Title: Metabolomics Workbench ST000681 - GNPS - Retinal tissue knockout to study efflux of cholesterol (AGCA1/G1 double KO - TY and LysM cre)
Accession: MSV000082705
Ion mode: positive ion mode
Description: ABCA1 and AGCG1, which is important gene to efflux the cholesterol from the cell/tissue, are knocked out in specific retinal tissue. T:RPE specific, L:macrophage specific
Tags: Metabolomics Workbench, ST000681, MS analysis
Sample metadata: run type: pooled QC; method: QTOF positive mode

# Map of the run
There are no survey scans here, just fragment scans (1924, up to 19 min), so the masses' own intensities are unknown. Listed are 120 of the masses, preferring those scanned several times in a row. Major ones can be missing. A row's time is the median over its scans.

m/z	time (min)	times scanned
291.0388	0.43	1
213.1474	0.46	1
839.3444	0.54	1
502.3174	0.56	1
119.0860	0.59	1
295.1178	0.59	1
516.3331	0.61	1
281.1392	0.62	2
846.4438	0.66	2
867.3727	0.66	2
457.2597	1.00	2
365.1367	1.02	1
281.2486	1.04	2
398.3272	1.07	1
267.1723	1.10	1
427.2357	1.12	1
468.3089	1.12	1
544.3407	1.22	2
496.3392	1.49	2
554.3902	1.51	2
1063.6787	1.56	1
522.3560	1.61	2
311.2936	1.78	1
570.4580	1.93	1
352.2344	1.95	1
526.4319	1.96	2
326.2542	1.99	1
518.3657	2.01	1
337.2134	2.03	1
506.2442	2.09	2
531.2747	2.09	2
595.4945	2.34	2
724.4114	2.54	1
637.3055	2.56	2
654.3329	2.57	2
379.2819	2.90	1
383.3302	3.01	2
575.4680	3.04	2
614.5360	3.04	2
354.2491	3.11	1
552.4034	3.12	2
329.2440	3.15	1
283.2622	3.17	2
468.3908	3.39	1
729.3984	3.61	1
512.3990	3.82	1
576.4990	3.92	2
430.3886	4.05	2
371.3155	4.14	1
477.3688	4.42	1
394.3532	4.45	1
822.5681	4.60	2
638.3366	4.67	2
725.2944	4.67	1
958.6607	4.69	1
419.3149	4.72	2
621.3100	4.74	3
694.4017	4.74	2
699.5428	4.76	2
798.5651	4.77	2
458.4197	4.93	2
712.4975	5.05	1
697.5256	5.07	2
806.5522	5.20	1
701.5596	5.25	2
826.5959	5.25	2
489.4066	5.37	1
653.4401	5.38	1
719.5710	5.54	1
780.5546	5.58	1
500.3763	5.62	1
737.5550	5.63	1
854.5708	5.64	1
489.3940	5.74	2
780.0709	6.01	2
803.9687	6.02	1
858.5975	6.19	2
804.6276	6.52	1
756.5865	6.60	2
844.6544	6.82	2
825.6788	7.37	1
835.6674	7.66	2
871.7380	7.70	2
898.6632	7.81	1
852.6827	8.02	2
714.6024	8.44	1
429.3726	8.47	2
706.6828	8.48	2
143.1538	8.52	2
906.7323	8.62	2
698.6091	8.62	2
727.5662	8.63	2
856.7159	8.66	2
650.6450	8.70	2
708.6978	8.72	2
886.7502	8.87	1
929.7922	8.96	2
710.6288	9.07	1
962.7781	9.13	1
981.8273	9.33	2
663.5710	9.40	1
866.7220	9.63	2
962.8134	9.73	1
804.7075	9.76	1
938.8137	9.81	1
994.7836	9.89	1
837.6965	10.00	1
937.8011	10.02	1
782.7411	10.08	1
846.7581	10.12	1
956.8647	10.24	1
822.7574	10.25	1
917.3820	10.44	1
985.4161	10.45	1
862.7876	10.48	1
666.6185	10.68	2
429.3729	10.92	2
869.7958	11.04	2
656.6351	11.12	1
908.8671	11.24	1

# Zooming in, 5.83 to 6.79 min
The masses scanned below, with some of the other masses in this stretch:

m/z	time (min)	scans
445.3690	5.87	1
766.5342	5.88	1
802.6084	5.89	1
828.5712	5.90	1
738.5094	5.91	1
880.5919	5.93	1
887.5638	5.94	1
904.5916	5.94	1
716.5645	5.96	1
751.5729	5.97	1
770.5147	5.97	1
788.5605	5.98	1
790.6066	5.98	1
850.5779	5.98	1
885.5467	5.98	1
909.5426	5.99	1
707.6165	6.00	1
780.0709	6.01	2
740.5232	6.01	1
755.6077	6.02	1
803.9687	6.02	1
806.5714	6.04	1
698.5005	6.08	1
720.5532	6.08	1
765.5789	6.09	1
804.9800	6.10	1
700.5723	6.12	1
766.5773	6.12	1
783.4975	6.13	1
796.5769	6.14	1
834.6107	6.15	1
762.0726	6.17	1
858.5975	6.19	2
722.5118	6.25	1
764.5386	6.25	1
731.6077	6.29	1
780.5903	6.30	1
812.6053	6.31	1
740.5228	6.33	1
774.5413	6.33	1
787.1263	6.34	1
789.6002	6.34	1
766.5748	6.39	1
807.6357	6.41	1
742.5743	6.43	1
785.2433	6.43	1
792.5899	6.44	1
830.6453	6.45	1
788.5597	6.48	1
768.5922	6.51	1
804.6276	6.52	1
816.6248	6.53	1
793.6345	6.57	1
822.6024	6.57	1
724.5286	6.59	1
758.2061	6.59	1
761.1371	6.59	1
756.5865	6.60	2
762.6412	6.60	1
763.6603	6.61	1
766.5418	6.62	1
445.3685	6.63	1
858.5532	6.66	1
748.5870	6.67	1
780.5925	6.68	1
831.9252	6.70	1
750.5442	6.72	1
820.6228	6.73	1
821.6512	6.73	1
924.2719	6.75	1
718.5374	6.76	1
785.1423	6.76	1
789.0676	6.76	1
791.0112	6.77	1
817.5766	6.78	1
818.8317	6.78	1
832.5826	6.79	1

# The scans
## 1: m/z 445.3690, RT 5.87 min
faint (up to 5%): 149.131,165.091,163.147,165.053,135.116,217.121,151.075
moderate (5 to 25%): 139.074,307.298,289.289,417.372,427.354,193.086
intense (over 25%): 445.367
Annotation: The ion is C29H49O3+. (p = 0.98).
Peak assignments: 445.367 = C29H49O3+ precursor; 427.354 = C29H47O2+ loss of H2O; 417.372 = C28H49O2+ loss of CO; 307.298 = C21H39O+; 289.289 = C21H37+; 217.121 = C14H17O2+; 193.086 = C11H13O3+; 165.091 = C10H13O2+; 165.053 = C9H9O3+; 151.075 = C9H11O2+; 149.131 = C11H17+; 139.074 = C8H11O2+; 135.116 = C10H15+

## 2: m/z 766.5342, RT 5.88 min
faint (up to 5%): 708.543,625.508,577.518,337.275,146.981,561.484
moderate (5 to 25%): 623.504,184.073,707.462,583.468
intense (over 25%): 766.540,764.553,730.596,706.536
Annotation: The ion is C41H78NNaO8P+. (p = 0.90). Class: Glycerophospholipids.
Peak assignments: 766.540 = C41H78NNaO8P+ precursor; 707.462 = C38H69NaO8P+ loss of C3H9N; 146.981 = C2H5NaO4P+

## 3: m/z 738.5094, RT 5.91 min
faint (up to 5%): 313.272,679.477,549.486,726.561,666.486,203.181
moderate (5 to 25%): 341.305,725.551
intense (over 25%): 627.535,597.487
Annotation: Lipid: PE 36:5 (C41H72NO8P, [M+H]+). Sum composition; the individual chains are not resolved.
Peak assignments: 597.487 = C39H65O4+; 341.305 = C21H41O3+; 313.272 = C19H37O3+

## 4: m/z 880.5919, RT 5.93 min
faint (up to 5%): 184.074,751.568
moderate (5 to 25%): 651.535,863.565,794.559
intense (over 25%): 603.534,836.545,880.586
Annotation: Lipid: PI 36:2 (C45H83O13P, [M+NH4]+).
Peak assignments: 880.586 = C45H87NO13P+ precursor; 863.565 = C45H84O13P+ loss of NH3; 836.545 = C43H81O13P+•; 603.534 = C39H71O4+

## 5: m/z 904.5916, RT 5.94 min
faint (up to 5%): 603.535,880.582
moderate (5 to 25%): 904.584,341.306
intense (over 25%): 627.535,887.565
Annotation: PI 38:4, C47H83O13P, [M+NH4]+; phosphatidylinositol by its class-specific fragments. Only the total of carbons and double bonds is known.
Peak assignments: 904.584 = C47H87NO13P+ precursor; 887.565 = C47H84O13P+ loss of NH3; 627.535 = C41H71O4+; 341.306 = C21H41O3+

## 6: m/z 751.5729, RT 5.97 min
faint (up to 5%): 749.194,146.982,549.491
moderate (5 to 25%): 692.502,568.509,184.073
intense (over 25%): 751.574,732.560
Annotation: Best ion formula, uncertain: C41H81N2NaO6P+. (p = 0.71).
Peak assignments: 751.574 = C41H81N2NaO6P+ precursor; 692.502 = C38H72NNaO6P+ loss of C3H9N

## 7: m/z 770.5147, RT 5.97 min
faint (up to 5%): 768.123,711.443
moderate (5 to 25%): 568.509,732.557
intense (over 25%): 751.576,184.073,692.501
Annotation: Best ion formula, uncertain: C45H73NO7P+.

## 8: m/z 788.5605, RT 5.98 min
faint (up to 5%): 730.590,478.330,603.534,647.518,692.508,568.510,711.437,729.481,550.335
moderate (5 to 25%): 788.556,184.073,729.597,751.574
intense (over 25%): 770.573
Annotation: Best ion formula, uncertain: C46H79NO7P+. Another ion of the same compound would help confirm this. Some main peaks are unassigned, so the spectrum may be mixed.

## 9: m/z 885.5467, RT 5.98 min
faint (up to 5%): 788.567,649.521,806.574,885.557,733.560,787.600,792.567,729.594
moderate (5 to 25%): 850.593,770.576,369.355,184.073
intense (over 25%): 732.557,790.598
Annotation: Elutes with scan 4, and together they fit one molecule, C45H83O13P, as [M+NH4]+ there and [M+Na]+ here. Probably PI 36:2, C45H83O13P, as [M+Na]+. Another ion of the same compound would help confirm this. (p = 0.86)

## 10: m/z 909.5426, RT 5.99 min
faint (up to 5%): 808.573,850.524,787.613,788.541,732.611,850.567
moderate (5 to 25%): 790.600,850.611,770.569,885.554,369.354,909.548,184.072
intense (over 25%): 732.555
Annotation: Elutes with scan 5, and the two masses fit one molecule, C47H83O13P, as [M+NH4]+ there and [M+Na]+ here. Probably PI 38:4, C47H83O13P, as [M+Na]+. Another ion of the same compound would help confirm this. (p = 0.87).
Peak assignments: 909.548 = C47H83NaO13P+ precursor; 770.569 = C45H79NaO8+•; 369.354 = C27H45+

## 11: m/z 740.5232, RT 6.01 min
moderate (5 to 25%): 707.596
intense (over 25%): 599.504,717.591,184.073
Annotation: Best ion formula, uncertain: C41H75NO8P+. (p = 0.88). Class: Glycerophospholipids.
Peak assignments: 599.504 = C39H67O4+; 184.073 = C5H15NO4P+

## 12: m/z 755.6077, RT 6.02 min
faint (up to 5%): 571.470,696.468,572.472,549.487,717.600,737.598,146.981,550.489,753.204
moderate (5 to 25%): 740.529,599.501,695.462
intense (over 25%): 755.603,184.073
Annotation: Ion C43H84N2O6P+, likely [M+H]+ of C43H83N2O6P; structure open. (p = 0.92). Class: Sphingolipids.
Peak assignments: 755.603 = C43H84N2O6P+ precursor; 184.073 = C5H15NO4P+

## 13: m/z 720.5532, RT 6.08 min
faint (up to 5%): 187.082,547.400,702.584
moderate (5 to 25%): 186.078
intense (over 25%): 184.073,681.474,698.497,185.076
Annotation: Level 3: PC 31:0 | C39H78NO8P | [M+H]+.
Peak assignments: 184.073 = C5H15NO4P+

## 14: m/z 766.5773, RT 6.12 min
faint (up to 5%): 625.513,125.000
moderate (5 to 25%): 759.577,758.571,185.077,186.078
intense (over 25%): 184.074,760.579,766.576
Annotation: Level 3: PC O-36:5 | C44H80NO7P | [M+H]+.
Peak assignments: 766.576 = C44H81NO7P+ precursor; 184.074 = C5H15NO4P+

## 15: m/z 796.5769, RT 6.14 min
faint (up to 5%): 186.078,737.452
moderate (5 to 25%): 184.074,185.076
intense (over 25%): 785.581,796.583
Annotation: Best ion formula, uncertain: C45H81NO8P+. What was isolated is the M+2 isotope of that ion.

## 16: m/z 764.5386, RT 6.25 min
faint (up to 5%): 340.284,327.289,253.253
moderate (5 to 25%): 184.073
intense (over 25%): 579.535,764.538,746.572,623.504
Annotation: Lipid PS 34:0 (C40H78NO10P, [M+H]+); chains and positions are not fixed. (p = 0.95).
Peak assignments: 764.538 = C40H79NO10P+ precursor; 579.535 = C37H71O4+; 184.073 = C5H15NO4P+

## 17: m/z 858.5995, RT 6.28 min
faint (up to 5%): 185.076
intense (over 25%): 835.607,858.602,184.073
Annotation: Best ion formula, uncertain: C50H85NO8P+. Some main peaks are unassigned, so the spectrum may be mixed.

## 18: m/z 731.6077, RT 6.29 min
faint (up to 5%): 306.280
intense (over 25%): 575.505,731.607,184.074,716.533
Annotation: The ion is C41H84N2O6P+. (p = 0.92). Class: Sphingolipids.
Peak assignments: 731.607 = C41H84N2O6P+ precursor; 184.074 = C5H15NO4P+

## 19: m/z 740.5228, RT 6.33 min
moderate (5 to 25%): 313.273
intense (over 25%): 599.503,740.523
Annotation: The ion is C41H75NO8P+. (p = 1.00). Class: Glycerophospholipids.
Peak assignments: 740.523 = C41H75NO8P+ precursor; 599.503 = C39H67O4+; 313.273 = C19H37O3+

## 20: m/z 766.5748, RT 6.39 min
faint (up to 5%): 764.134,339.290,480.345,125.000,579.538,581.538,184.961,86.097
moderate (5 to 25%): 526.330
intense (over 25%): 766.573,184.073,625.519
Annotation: Level 3: PC O-36:5 | C44H80NO7P | [M+H]+. Sum composition; the individual chains are not resolved.
Peak assignments: 766.573 = C44H81NO7P+ precursor; 526.330 = C28H49NO6P+; 480.345 = C24H51NO6P+; 339.290 = C21H39O3+; 184.073 = C5H15NO4P+; 125.000 = C2H6O4P+

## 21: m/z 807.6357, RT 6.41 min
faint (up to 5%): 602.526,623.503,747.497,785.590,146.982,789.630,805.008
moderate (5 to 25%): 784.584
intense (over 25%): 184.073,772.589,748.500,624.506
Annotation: Best ion formula, uncertain: C47H88N2O6P+. This scan alone may not settle the call.

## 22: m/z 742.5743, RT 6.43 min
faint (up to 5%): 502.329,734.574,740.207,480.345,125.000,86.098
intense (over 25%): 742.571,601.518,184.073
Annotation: ether phosphatidylcholine; PC O-34:3; C42H80NO7P; [M+H]+.
Peak assignments: 742.571 = C42H81NO7P+ precursor; 601.518 = C39H69O4+; 502.329 = C26H49NO6P+; 184.073 = C5H15NO4P+

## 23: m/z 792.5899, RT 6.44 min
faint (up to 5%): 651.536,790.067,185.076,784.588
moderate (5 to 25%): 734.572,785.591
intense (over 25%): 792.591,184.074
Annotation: [M+H]+ of PC O-38:6, C46H82NO7P (rule-based lipid annotation). Sum composition; the individual chains are not resolved.
Peak assignments: 792.591 = C46H83NO7P+ precursor; 184.074 = C5H15NO4P+

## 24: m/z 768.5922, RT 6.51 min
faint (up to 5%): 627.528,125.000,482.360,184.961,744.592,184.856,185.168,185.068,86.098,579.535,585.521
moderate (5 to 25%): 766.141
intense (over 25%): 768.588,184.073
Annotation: Level 3: PC O-36:4 | C44H82NO7P | [M+H]+. Sum composition; the individual chains are not resolved.
Peak assignments: 768.588 = C44H83NO7P+ precursor; 482.360 = C24H53NO6P+; 184.073 = C5H15NO4P+; 125.000 = C2H6O4P+

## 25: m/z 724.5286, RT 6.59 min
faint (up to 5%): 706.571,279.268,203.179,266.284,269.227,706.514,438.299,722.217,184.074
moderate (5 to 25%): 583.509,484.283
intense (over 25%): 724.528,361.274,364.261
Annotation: The ion is C41H75NO7P+. (p = 1.00). Class: Glycerophospholipids.
Peak assignments: 724.528 = C41H75NO7P+ precursor; 583.509 = C39H67O3+; 484.283 = C25H43NO6P+; 361.274 = C23H37O3+; 279.268 = C19H35O+; 269.227 = C20H29+; 266.284 = C18H36N+; 203.179 = C15H23+

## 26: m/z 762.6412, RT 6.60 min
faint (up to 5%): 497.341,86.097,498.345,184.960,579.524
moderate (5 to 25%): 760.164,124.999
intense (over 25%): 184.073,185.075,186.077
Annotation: [M+H]+ of PC O-35:0, C43H88NO7P (rule-based lipid annotation).
Peak assignments: 184.073 = C5H15NO4P+; 124.999 = C2H6O4P+

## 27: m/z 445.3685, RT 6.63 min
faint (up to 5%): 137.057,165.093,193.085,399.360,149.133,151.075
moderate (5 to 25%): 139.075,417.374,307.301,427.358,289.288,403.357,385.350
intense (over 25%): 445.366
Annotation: The ion is C29H49O3+. (p = 0.98).
Peak assignments: 445.366 = C29H49O3+ precursor; 427.358 = C29H47O2+ loss of H2O; 417.374 = C28H49O2+ loss of CO; 403.357 = C27H47O2+ loss of C2H2O; 399.360 = C28H47O+ loss of CH2O2; 307.301 = C21H39O+; 289.288 = C21H37+; 193.085 = C11H13O3+; 151.075 = C9H11O2+; 149.133 = C11H17+; 139.075 = C8H11O2+

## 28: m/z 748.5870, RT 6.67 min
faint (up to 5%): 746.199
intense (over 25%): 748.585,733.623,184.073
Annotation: The ion is C41H83NO8P+.

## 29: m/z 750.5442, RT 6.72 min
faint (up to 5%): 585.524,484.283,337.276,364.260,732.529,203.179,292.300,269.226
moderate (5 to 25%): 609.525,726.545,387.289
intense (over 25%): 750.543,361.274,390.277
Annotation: The ion is C43H77NO7P+. (p = 0.99). Class: Glycerophospholipids.
Peak assignments: 750.543 = C43H77NO7P+ precursor; 732.529 = C43H75NO6P+ loss of H2O; 609.525 = C41H69O3+; 585.524 = C39H69O3+; 484.283 = C25H43NO6P+; 387.289 = C25H39O3+; 361.274 = C23H37O3+; 203.179 = C15H23+

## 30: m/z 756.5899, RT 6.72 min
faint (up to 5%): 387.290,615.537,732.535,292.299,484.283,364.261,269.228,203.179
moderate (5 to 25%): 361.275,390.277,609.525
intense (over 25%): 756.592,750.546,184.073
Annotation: Best ion formula, uncertain: C43H83NO7P+. (p = 0.78).
Peak assignments: 756.592 = C43H83NO7P+ precursor; 387.290 = C25H39O3+; 361.275 = C23H37O3+; 184.073 = C5H15NO4P+

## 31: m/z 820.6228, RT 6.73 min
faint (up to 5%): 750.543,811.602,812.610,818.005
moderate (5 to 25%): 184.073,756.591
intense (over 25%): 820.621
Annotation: Level 3: PC O-40:6 | C48H86NO7P | [M+H]+. Only the total of carbons and double bonds is known.
Peak assignments: 820.621 = C48H87NO7P+ precursor; 756.591 = C43H83NO7P+ loss of C5H4; 750.543 = C43H77NO7P+ loss of C5H10; 184.073 = C5H15NO4P+

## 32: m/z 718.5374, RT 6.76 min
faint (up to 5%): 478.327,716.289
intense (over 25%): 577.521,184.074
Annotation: The ion is C39H77NO8P+. (p = 0.99). Class: Glycerophospholipids.
Peak assignments: 577.521 = C37H69O4+; 184.074 = C5H15NO4P+

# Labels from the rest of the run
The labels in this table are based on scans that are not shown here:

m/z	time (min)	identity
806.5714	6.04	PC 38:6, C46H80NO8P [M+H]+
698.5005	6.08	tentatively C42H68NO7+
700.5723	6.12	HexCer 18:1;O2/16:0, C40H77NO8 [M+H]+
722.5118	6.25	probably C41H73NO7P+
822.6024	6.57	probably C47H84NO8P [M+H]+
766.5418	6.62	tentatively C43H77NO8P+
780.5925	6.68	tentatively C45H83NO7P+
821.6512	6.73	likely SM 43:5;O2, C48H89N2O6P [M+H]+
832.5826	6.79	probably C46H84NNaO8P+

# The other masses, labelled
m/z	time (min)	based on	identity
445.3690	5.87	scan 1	C29H49O3+
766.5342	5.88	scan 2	C41H78NNaO8P+
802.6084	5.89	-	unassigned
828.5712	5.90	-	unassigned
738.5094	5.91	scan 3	PE 36:5, C41H72NO8P [M+H]+
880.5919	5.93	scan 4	PI 36:2, C45H83O13P [M+NH4]+
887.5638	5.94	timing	probably [M+H]+ of the molecule that gives 904.5916 (PI 38:4)
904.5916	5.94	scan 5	PI 38:4, C47H83O13P [M+NH4]+
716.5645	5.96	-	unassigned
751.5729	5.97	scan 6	tentatively C41H81N2NaO6P+
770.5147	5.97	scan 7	tentatively C45H73NO7P+
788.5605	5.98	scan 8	tentatively C46H79NO7P+ (the spectrum may be mixed)
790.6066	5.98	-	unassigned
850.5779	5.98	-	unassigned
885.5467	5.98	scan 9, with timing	probably [M+Na]+ of the molecule that gives 880.5919 (PI 36:2)
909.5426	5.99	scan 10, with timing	probably [M+Na]+ of the molecule that gives 904.5916 (PI 38:4)
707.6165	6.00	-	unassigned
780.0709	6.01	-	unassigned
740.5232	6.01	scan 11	tentatively C41H75NO8P+
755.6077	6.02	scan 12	probably C43H83N2O6P [M+H]+
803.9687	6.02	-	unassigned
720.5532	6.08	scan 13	PC 31:0, C39H78NO8P [M+H]+
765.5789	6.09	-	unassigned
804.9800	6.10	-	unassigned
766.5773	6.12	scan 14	PC O-36:5, C44H80NO7P [M+H]+
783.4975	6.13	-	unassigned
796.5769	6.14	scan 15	perhaps an isotope peak of C45H81NO8P+
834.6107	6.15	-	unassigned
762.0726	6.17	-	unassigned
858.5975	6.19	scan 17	tentatively C50H85NO8P+ (the spectrum may be mixed)
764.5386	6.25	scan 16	PS 34:0, C40H78NO10P [M+H]+
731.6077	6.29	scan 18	C41H84N2O6P+
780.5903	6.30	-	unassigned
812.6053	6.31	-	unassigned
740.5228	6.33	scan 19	C41H75NO8P+
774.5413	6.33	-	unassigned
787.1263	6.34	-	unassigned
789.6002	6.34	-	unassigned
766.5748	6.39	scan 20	PC O-36:5, C44H80NO7P [M+H]+
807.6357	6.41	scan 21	tentatively C47H88N2O6P+
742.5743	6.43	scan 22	PC O-34:3, C42H80NO7P [M+H]+
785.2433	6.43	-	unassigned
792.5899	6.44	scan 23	PC O-38:6, C46H82NO7P [M+H]+
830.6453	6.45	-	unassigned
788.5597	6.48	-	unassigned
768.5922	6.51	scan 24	PC O-36:4, C44H82NO7P [M+H]+
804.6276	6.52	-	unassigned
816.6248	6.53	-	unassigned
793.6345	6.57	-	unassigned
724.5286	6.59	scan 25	C41H75NO7P+
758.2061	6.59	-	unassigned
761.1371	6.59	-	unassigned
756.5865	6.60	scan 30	tentatively C43H83NO7P+
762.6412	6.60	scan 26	PC O-35:0, C43H88NO7P [M+H]+
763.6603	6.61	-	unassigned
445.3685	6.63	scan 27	C29H49O3+
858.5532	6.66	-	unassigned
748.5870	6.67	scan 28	probably C41H83NO8P+
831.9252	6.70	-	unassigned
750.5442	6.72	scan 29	C43H77NO7P+
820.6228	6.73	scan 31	PC O-40:6, C48H86NO7P [M+H]+
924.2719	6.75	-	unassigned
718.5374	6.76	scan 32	C39H77NO8P+
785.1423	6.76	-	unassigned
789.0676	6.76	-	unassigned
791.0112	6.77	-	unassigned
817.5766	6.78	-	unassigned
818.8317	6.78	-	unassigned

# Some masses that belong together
- At 5.93 min, 2 masses probably come from one molecule, PI 36:2 (C45H83O13P): 880.5919 [M+NH4]+ and 885.5467 [M+Na]+.
- At 5.94 min, 3 masses probably come from one molecule, PI 38:4 (C47H83O13P): 904.5916 [M+NH4]+, 887.5638 [M+H]+ and 909.5426 [M+Na]+.